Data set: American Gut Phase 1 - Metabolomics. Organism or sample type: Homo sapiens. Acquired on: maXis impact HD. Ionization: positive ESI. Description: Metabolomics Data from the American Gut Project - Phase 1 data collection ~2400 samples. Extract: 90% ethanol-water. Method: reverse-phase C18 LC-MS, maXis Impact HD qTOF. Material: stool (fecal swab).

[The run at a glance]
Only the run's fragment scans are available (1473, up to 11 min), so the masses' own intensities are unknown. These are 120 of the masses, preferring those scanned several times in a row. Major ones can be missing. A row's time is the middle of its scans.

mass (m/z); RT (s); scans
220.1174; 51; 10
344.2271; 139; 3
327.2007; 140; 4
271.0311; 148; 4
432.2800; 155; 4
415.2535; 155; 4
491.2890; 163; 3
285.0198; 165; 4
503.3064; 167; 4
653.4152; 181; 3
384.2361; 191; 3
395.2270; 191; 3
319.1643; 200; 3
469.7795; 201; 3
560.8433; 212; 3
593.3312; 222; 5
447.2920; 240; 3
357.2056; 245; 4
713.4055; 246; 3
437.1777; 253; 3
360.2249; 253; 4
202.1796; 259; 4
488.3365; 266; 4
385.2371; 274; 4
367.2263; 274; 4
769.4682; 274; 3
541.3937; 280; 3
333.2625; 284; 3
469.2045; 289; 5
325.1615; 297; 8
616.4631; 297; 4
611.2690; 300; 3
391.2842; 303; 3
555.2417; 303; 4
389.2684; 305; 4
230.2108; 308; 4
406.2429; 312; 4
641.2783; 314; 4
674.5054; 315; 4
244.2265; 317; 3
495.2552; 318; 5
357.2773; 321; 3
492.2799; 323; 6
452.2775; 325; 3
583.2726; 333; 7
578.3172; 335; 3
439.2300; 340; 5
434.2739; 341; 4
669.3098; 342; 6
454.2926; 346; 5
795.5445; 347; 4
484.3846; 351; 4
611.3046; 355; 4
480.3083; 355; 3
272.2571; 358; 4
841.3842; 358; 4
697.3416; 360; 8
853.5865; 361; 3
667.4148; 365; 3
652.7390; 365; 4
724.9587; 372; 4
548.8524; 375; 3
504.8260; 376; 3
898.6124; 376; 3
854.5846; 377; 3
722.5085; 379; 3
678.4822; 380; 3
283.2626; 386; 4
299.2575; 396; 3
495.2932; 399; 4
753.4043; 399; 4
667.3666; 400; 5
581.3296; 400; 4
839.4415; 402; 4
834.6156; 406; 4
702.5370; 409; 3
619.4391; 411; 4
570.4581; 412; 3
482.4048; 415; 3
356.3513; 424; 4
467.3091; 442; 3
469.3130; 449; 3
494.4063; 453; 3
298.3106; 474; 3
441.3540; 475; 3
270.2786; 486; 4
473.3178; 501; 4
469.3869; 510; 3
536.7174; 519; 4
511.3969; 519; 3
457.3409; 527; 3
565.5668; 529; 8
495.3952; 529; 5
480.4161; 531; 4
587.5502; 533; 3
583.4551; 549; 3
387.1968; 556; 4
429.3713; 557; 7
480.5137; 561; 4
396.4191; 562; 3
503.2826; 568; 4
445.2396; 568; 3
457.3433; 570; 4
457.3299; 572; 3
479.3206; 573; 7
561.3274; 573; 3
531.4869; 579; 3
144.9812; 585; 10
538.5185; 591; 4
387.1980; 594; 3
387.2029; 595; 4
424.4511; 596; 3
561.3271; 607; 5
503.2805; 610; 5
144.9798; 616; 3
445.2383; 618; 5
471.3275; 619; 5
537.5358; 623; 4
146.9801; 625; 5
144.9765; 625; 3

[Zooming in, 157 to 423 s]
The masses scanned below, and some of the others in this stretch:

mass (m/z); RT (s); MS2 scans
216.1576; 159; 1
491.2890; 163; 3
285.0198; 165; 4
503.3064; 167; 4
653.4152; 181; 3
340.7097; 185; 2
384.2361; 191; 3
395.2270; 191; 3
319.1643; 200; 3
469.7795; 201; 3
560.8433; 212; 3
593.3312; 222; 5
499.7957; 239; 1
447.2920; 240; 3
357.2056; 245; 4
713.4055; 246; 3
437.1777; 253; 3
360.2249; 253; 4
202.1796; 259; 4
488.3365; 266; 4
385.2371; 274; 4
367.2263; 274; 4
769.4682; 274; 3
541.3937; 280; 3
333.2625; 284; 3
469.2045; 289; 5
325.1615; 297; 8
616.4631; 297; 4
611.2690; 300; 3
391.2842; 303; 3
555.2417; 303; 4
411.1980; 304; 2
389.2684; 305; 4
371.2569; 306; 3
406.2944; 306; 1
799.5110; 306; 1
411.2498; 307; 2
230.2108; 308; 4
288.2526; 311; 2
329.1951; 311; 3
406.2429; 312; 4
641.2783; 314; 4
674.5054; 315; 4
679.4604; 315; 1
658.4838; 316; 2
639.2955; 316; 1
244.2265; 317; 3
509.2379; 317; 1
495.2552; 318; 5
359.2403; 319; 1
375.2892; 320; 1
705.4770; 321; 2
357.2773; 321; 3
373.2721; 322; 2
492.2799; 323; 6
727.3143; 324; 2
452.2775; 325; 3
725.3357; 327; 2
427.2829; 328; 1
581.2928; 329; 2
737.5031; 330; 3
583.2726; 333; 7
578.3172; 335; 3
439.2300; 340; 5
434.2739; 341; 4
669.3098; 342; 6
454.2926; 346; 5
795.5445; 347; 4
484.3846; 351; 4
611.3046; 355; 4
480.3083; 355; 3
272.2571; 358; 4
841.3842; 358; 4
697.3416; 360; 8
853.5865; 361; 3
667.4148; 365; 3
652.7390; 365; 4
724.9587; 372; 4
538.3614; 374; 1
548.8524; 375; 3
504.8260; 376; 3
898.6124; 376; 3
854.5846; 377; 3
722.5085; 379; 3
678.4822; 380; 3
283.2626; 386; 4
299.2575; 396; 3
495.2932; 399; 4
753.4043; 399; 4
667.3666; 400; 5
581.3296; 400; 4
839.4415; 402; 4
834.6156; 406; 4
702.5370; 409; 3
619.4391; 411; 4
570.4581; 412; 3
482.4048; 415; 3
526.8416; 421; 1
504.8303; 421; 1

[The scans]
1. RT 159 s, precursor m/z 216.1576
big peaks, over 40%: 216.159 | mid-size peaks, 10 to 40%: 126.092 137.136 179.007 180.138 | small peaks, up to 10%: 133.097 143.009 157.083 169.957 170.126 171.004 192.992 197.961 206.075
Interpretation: Precursor loses C3H9N to 157.083.

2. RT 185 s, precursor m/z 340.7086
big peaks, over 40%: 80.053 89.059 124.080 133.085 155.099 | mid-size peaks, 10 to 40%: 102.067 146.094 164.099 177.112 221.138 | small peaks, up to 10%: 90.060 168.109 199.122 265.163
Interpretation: Low-mass fragments fit 89.059 C4H9O2+.

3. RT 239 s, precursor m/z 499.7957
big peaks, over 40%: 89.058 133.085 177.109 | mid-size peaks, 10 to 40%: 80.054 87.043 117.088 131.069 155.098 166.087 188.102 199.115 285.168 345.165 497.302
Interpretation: Low-mass fragments fit 166.087 C9H12NO2+, 87.043 C4H7O2+.

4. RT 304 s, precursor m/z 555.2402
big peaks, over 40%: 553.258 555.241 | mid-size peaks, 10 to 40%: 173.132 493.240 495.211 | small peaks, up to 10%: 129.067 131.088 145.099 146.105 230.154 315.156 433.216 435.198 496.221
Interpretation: Ion formula probably C25H40NaO12+. This scan alone may not settle the call.

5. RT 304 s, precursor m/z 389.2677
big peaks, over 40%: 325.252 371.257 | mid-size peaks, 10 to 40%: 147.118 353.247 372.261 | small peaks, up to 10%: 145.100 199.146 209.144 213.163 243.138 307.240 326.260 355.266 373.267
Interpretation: Tentatively 3,12-Diketocholanic acid, CC(CCC(=O)O)C1CCC2C3CCC4CC(=O)CCC4(C)C3CC(=O)C12C or a related isomer (C24H36O4, [M+H]+). Likely class: Steroids and steroid derivatives.
Structure candidates for C24H36O4 [M+H]+, most likely first:
  0.32 3,12-Diketocholanic acid, CC(CCC(=O)O)C1CCC2C3CCC4CC(=O)CCC4(C)C3CC(=O)C12C
  0.05 7,12-Dioxo-5beta-cholan-24-oic acid, CC(CCC(=O)O)C1CCC2C3C(=O)CC4CCCCC4(C)C3CC(=O)C12C
  0.63 other
Assigned peaks:
  m/z 145.100 C11H13+
  m/z 213.163 C16H21+
  m/z 243.138 C16H19O2+
  m/z 307.240 C23H31+
  m/z 325.252 C23H33O+
  m/z 353.247 C24H33O2+
  m/z 371.257 C24H35O3+

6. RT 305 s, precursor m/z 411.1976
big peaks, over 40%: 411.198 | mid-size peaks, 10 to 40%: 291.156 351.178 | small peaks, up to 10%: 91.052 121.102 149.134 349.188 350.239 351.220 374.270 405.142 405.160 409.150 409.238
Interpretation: Ion formula probably C19H32NaO8+.

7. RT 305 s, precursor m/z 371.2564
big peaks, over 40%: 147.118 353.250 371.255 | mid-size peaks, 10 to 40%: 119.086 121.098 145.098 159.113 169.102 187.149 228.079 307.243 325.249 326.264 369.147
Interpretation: Elutes with scan 5, and together they fit one molecule, C24H36O4, as [M+H]+ there and [M+H-H2O]+ here. The ion is then C24H35O3+.

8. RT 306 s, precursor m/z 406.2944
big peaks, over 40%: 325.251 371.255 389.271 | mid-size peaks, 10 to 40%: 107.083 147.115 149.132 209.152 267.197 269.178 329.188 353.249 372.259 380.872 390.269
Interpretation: Comes out with scan 5, and together they fit one molecule, C24H36O4, as [M+H]+ there and [M+NH4]+ here. The ion is then C24H40NO4+.
Structure candidates for C24H36O4 [M+NH4]+, most likely first:
  0.27 3,12-Diketocholanic acid, CC(CCC(=O)O)C1CCC2C3CCC4CC(=O)CCC4(C)C3CC(=O)C12C
  0.09 3,7-Diketocholanic acid, CC(CCC(=O)O)C1CCC2C3C(=O)CC4CC(=O)CCC4(C)C3CCC12C
  0.04 3,6-Diketocholanic acid, CC(CCC(=O)O)C1CCC2C3CC(=O)C4CC(=O)CCC4(C)C3CCC12C
  0.60 other
Assigned peaks:
  m/z 149.132 C11H17+
  m/z 325.251 C23H33O+
  m/z 353.249 C24H33O2+
  m/z 371.255 C24H35O3+

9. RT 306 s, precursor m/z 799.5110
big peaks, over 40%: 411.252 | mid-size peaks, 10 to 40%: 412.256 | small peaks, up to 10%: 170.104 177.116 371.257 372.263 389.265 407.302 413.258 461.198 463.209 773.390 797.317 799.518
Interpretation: Elutes with scan 5, and together they fit one molecule, C24H36O4, as [M+H]+ there and [2M+Na]+ here. So this ion is probably C48H72NaO8+.

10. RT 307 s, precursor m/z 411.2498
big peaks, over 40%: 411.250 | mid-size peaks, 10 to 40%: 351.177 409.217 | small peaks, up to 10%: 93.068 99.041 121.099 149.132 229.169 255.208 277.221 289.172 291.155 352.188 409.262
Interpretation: Appears at about the same time as scan 5, and together they fit one molecule, C24H36O4, as [M+H]+ there and [M+Na]+ here. That would make the ion C24H36NaO4+.

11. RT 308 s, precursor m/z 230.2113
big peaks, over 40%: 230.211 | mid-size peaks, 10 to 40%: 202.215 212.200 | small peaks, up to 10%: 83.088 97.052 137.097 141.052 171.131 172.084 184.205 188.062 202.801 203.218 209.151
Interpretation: Likely formula C13H27NO2 ([M+H]+, ion C13H28NO2+). This scan alone may not settle the call.
Assigned peaks:
  m/z 184.205 C12H26N+
  m/z 202.215 C12H28NO+
  m/z 212.200 C13H26NO+
  m/z 230.211 C13H28NO2+ (precursor)

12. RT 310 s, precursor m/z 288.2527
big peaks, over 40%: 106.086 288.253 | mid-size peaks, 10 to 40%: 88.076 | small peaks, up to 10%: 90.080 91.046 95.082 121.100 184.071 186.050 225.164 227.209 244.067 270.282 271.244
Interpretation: Tentatively Lauryl diethanolamide, CCCCCCCCCCCC(=O)N(CCO)CCO or a related isomer (C16H33NO3, [M+H]+).
Structure candidates for C16H33NO3 [M+H]+, most likely first:
  0.39 Lauryl diethanolamide, CCCCCCCCCCCC(=O)N(CCO)CCO
  0.61 other
Assigned peaks:
  m/z 88.076 C4H10NO+
  m/z 106.086 C4H12NO2+
  m/z 288.253 C16H34NO3+ (precursor)

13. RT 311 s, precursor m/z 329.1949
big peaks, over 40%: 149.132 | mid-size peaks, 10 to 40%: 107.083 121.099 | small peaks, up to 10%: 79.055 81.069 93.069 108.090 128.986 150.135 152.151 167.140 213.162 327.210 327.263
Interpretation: Likely formula C17H28O6 ([M+H]+, ion C17H29O6+). This scan alone may not settle the call.
Assigned peaks:
  m/z 79.055 C6H7+
  m/z 81.069 C6H9+
  m/z 93.069 C7H9+
  m/z 149.132 C11H17+

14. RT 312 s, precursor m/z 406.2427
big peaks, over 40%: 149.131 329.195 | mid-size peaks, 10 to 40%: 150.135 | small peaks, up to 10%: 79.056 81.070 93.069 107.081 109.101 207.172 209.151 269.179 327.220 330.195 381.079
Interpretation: Ion formula probably C19H36NO8+. This scan alone may not settle the call. Some main peaks are unassigned, so the spectrum may be mixed.

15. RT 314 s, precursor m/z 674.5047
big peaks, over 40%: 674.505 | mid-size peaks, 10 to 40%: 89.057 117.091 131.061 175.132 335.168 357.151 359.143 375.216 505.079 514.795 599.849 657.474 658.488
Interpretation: Ion formula probably C33H72NO12+. This scan alone may not settle the call.

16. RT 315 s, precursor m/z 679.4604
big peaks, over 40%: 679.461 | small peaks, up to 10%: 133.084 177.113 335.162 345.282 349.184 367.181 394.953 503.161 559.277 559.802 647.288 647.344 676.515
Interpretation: Ion formula probably C33H68NaO12+. This ion alone may not settle the call.

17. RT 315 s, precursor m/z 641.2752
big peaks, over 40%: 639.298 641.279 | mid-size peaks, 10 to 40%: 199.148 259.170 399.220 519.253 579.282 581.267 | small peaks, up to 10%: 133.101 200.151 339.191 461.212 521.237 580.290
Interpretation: Ion formula probably C29H46NaO14+. This scan alone may not settle the call.

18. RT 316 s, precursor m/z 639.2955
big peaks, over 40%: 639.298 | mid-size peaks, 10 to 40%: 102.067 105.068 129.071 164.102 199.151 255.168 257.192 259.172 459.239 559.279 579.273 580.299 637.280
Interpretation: Ion formula probably C30H48NaO13+. This scan alone may not settle the call.

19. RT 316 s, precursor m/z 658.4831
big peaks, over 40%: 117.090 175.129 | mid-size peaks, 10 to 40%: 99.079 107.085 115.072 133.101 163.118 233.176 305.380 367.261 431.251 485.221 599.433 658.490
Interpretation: Low-mass fragments fit 133.101 C10H13+, 107.085 C8H11+.

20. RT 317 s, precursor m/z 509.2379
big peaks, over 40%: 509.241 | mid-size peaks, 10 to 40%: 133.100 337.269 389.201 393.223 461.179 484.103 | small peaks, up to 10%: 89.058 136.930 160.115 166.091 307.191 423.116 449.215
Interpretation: Precursor loses C2H4O2 to 449.215. Low-mass fragments fit 133.100 C10H13+.

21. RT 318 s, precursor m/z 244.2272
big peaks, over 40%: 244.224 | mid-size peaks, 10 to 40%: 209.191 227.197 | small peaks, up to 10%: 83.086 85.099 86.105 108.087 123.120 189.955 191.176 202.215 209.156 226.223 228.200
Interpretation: No confident match or formula.

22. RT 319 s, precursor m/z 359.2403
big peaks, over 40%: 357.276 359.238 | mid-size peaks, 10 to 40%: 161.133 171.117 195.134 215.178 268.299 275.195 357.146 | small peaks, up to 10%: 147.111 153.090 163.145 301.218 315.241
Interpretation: Low-mass fragments fit 171.117 C13H15+, 161.133 C12H17+.

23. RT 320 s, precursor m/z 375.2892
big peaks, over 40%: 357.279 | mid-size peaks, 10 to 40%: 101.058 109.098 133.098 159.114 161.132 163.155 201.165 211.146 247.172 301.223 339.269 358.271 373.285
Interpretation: Ion formula C24H39O3+; adduct and structure open. Some main peaks are unassigned, so the spectrum may be mixed.

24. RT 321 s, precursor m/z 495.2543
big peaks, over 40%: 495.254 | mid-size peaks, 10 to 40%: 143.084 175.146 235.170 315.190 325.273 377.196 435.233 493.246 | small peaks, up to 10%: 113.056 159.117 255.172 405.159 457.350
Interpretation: Ion formula probably C24H40NaO9+. This scan alone may not settle the call.
Assigned peaks:
  m/z 113.056 C4H10NaO2+
  m/z 159.117 C12H15+
  m/z 235.170 C15H23O2+
  m/z 255.172 C16H24NaO+
  m/z 325.273 C20H37O3+
  m/z 377.196 C21H29O6+
  m/z 435.233 C22H36NaO7+
  m/z 495.254 C24H40NaO9+ (precursor)

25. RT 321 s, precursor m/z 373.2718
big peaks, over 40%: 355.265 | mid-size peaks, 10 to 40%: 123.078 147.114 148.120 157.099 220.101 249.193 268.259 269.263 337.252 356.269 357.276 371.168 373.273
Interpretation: Ion formula C24H37O3+; adduct and structure open. This scan alone may not settle the call.

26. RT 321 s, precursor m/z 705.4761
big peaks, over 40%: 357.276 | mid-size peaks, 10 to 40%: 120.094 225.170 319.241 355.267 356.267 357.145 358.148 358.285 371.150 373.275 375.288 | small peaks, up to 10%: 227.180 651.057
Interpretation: No confident match or formula.

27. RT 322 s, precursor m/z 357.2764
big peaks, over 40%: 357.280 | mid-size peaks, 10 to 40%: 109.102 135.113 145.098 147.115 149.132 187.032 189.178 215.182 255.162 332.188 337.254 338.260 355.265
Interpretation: Ion formula probably C24H37O2+. This scan alone may not settle the call.

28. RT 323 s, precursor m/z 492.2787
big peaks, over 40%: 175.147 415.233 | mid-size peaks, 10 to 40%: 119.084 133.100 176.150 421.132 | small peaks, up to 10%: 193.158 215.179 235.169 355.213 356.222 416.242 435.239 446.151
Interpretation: Ion formula C23H42NO10+; adduct and structure open. This scan alone may not settle the call.

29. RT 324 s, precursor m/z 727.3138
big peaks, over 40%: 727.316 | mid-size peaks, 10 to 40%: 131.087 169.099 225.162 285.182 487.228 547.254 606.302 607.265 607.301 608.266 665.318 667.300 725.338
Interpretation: Ion formula probably C33H52NaO16+. This scan alone may not settle the call.

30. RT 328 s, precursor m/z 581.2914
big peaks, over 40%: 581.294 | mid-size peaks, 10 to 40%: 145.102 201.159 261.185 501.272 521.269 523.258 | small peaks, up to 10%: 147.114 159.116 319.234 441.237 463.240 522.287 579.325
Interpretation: Ion formula probably C28H46NaO11+. This scan alone may not settle the call.

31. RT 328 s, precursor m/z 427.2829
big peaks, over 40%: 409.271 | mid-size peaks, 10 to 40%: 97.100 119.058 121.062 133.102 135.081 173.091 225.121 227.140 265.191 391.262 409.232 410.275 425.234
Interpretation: Ion formula probably C27H39O4+.

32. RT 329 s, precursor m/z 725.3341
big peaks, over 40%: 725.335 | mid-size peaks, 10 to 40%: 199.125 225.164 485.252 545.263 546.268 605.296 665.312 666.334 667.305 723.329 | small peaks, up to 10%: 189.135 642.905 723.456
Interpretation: Ion formula probably C34H54NaO15+. This scan alone may not settle the call.

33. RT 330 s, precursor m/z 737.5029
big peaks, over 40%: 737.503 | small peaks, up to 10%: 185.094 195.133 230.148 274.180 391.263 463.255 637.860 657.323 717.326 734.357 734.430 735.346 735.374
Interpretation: Ion formula C36H74NaO13+; adduct and structure open. This ion alone may not settle the call.

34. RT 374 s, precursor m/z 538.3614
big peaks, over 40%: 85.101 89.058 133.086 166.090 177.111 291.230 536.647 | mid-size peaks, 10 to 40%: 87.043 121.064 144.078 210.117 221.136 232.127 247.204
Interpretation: Low-mass fragments fit 87.043 C4H7O2+, 85.101 C6H13+.

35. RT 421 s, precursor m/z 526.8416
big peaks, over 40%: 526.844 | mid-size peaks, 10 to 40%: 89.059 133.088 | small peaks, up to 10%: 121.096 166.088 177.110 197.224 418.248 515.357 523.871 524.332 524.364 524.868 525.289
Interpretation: Low-mass fragments fit 121.096 C4H13N2O2+, 89.059 C4H9O2+.

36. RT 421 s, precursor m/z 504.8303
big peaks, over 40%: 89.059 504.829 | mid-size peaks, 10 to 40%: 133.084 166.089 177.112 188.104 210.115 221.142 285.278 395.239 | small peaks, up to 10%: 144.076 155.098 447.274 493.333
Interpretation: Low-mass fragments fit 144.076 C5H10N3O2+, 89.059 C4H9O2+.

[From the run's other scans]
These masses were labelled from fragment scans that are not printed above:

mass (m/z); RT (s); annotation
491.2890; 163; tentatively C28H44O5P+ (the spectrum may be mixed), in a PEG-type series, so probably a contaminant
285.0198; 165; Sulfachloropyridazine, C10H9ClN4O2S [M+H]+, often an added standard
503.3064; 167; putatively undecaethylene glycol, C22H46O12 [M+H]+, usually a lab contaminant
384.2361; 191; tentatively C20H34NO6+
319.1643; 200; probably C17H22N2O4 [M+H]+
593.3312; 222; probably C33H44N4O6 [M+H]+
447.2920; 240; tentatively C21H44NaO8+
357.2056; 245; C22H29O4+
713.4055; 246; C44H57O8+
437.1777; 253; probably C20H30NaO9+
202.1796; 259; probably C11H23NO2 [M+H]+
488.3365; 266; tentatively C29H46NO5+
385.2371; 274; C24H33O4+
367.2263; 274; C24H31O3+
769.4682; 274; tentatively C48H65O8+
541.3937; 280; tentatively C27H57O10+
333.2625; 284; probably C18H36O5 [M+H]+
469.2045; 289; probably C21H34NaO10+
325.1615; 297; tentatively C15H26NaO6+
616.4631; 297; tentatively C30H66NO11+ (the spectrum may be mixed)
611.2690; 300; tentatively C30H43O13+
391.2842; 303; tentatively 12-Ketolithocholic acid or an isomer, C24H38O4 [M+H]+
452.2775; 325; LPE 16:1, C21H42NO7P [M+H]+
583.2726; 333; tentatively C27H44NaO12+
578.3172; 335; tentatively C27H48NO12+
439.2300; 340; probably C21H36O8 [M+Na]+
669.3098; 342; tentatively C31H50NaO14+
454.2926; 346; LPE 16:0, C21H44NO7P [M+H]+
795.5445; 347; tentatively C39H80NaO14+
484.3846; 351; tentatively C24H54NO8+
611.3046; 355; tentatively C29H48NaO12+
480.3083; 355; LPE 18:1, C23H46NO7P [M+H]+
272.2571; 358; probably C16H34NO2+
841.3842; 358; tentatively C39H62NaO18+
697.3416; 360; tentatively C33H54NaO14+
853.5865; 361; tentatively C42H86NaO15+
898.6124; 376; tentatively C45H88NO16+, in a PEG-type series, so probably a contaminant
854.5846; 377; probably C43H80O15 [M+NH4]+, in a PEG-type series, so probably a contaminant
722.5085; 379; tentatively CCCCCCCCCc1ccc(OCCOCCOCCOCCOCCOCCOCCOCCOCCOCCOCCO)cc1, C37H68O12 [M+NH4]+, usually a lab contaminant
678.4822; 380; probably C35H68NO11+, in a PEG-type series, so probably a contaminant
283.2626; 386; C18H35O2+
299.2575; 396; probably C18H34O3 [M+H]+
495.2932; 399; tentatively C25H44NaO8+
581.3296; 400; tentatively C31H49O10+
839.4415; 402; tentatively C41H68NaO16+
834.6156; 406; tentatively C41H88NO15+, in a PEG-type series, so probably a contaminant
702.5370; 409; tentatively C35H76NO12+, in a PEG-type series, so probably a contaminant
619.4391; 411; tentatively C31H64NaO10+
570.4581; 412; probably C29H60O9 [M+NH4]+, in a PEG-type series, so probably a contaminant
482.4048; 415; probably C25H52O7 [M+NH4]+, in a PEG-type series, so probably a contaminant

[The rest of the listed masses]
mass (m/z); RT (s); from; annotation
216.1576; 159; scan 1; no label
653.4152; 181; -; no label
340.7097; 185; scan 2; no label
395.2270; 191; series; probably a PEG-type polymer or detergent, in a series with steps of C2H4O
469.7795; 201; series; probably a PEG-type polymer or detergent, in a series with steps of C2H4O
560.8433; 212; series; probably a PEG-type polymer or detergent, in a series with steps of C2H4O
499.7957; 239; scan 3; no label
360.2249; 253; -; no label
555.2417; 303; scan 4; tentatively C25H40NaO12+
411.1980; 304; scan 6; tentatively C19H32NaO8+
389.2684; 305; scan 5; tentatively 3,12-Diketocholanic acid or an isomer, C24H36O4 [M+H]+
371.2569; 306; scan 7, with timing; probably [M+H-H2O]+ of the molecule that gives 389.2684 (tentatively 3,12-Diketocholanic acid or an isomer)
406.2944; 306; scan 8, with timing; probably [M+NH4]+ of the molecule that gives 389.2684 (tentatively 3,12-Diketocholanic acid or an isomer)
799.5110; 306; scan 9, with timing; probably [2M+Na]+ of the molecule that gives 389.2684 (tentatively 3,12-Diketocholanic acid or an isomer)
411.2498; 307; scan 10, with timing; probably [M+Na]+ of the molecule that gives 389.2684 (tentatively 3,12-Diketocholanic acid or an isomer)
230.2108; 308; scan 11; probably C13H27NO2 [M+H]+
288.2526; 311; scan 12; tentatively Lauryl diethanolamide or an isomer, C16H33NO3 [M+H]+, usually a lab contaminant
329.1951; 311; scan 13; probably C17H28O6 [M+H]+
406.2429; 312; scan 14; tentatively C19H36NO8+ (the spectrum may be mixed)
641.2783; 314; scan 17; tentatively C29H46NaO14+
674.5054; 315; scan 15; tentatively C33H72NO12+
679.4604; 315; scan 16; tentatively C33H68NaO12+
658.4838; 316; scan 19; no label
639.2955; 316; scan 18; tentatively C30H48NaO13+
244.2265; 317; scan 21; no label
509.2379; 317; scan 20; no label
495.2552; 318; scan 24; tentatively C24H40NaO9+
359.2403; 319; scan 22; no label
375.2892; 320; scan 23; probably C24H39O3+ (the spectrum may be mixed)
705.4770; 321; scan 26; no label
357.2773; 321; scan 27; tentatively C24H37O2+
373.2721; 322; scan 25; probably C24H37O3+
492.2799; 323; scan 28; probably C23H42NO10+
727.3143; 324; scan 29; tentatively C33H52NaO16+
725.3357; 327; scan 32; tentatively C34H54NaO15+
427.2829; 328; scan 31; tentatively C27H39O4+
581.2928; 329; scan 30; tentatively C28H46NaO11+
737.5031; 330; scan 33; probably C36H74NaO13+
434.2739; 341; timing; probably [M+NH4]+ of the molecule that gives 439.2300 (C21H36O8)
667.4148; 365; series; probably a PEG-type polymer or detergent, in a series with steps of C2H4O
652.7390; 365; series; probably a PEG-type polymer or detergent, in a series with steps of C2H4O
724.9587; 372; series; probably a PEG-type polymer or detergent, in a series with steps of C2H4O
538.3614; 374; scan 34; no label
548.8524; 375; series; probably a PEG-type polymer or detergent, in a series with steps of C2H4O
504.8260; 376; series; probably a PEG-type polymer or detergent, in a series with steps of C2H4O
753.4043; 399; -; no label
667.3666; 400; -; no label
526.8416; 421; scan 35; no label
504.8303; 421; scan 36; no label

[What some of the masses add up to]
- At 305 s, 5 masses probably come from one molecule, tentatively 3,12-Diketocholanic acid or an isomer (C24H36O4): 389.2684 [M+H]+, 411.2498 [M+Na]+, 406.2944 [M+NH4]+, 371.2569 [M+H-H2O]+ and 799.5110 [2M+Na]+.
- At 340 s, 2 masses probably come from one molecule, C21H36O8: 439.2300 [M+Na]+ and 434.2739 [M+NH4]+.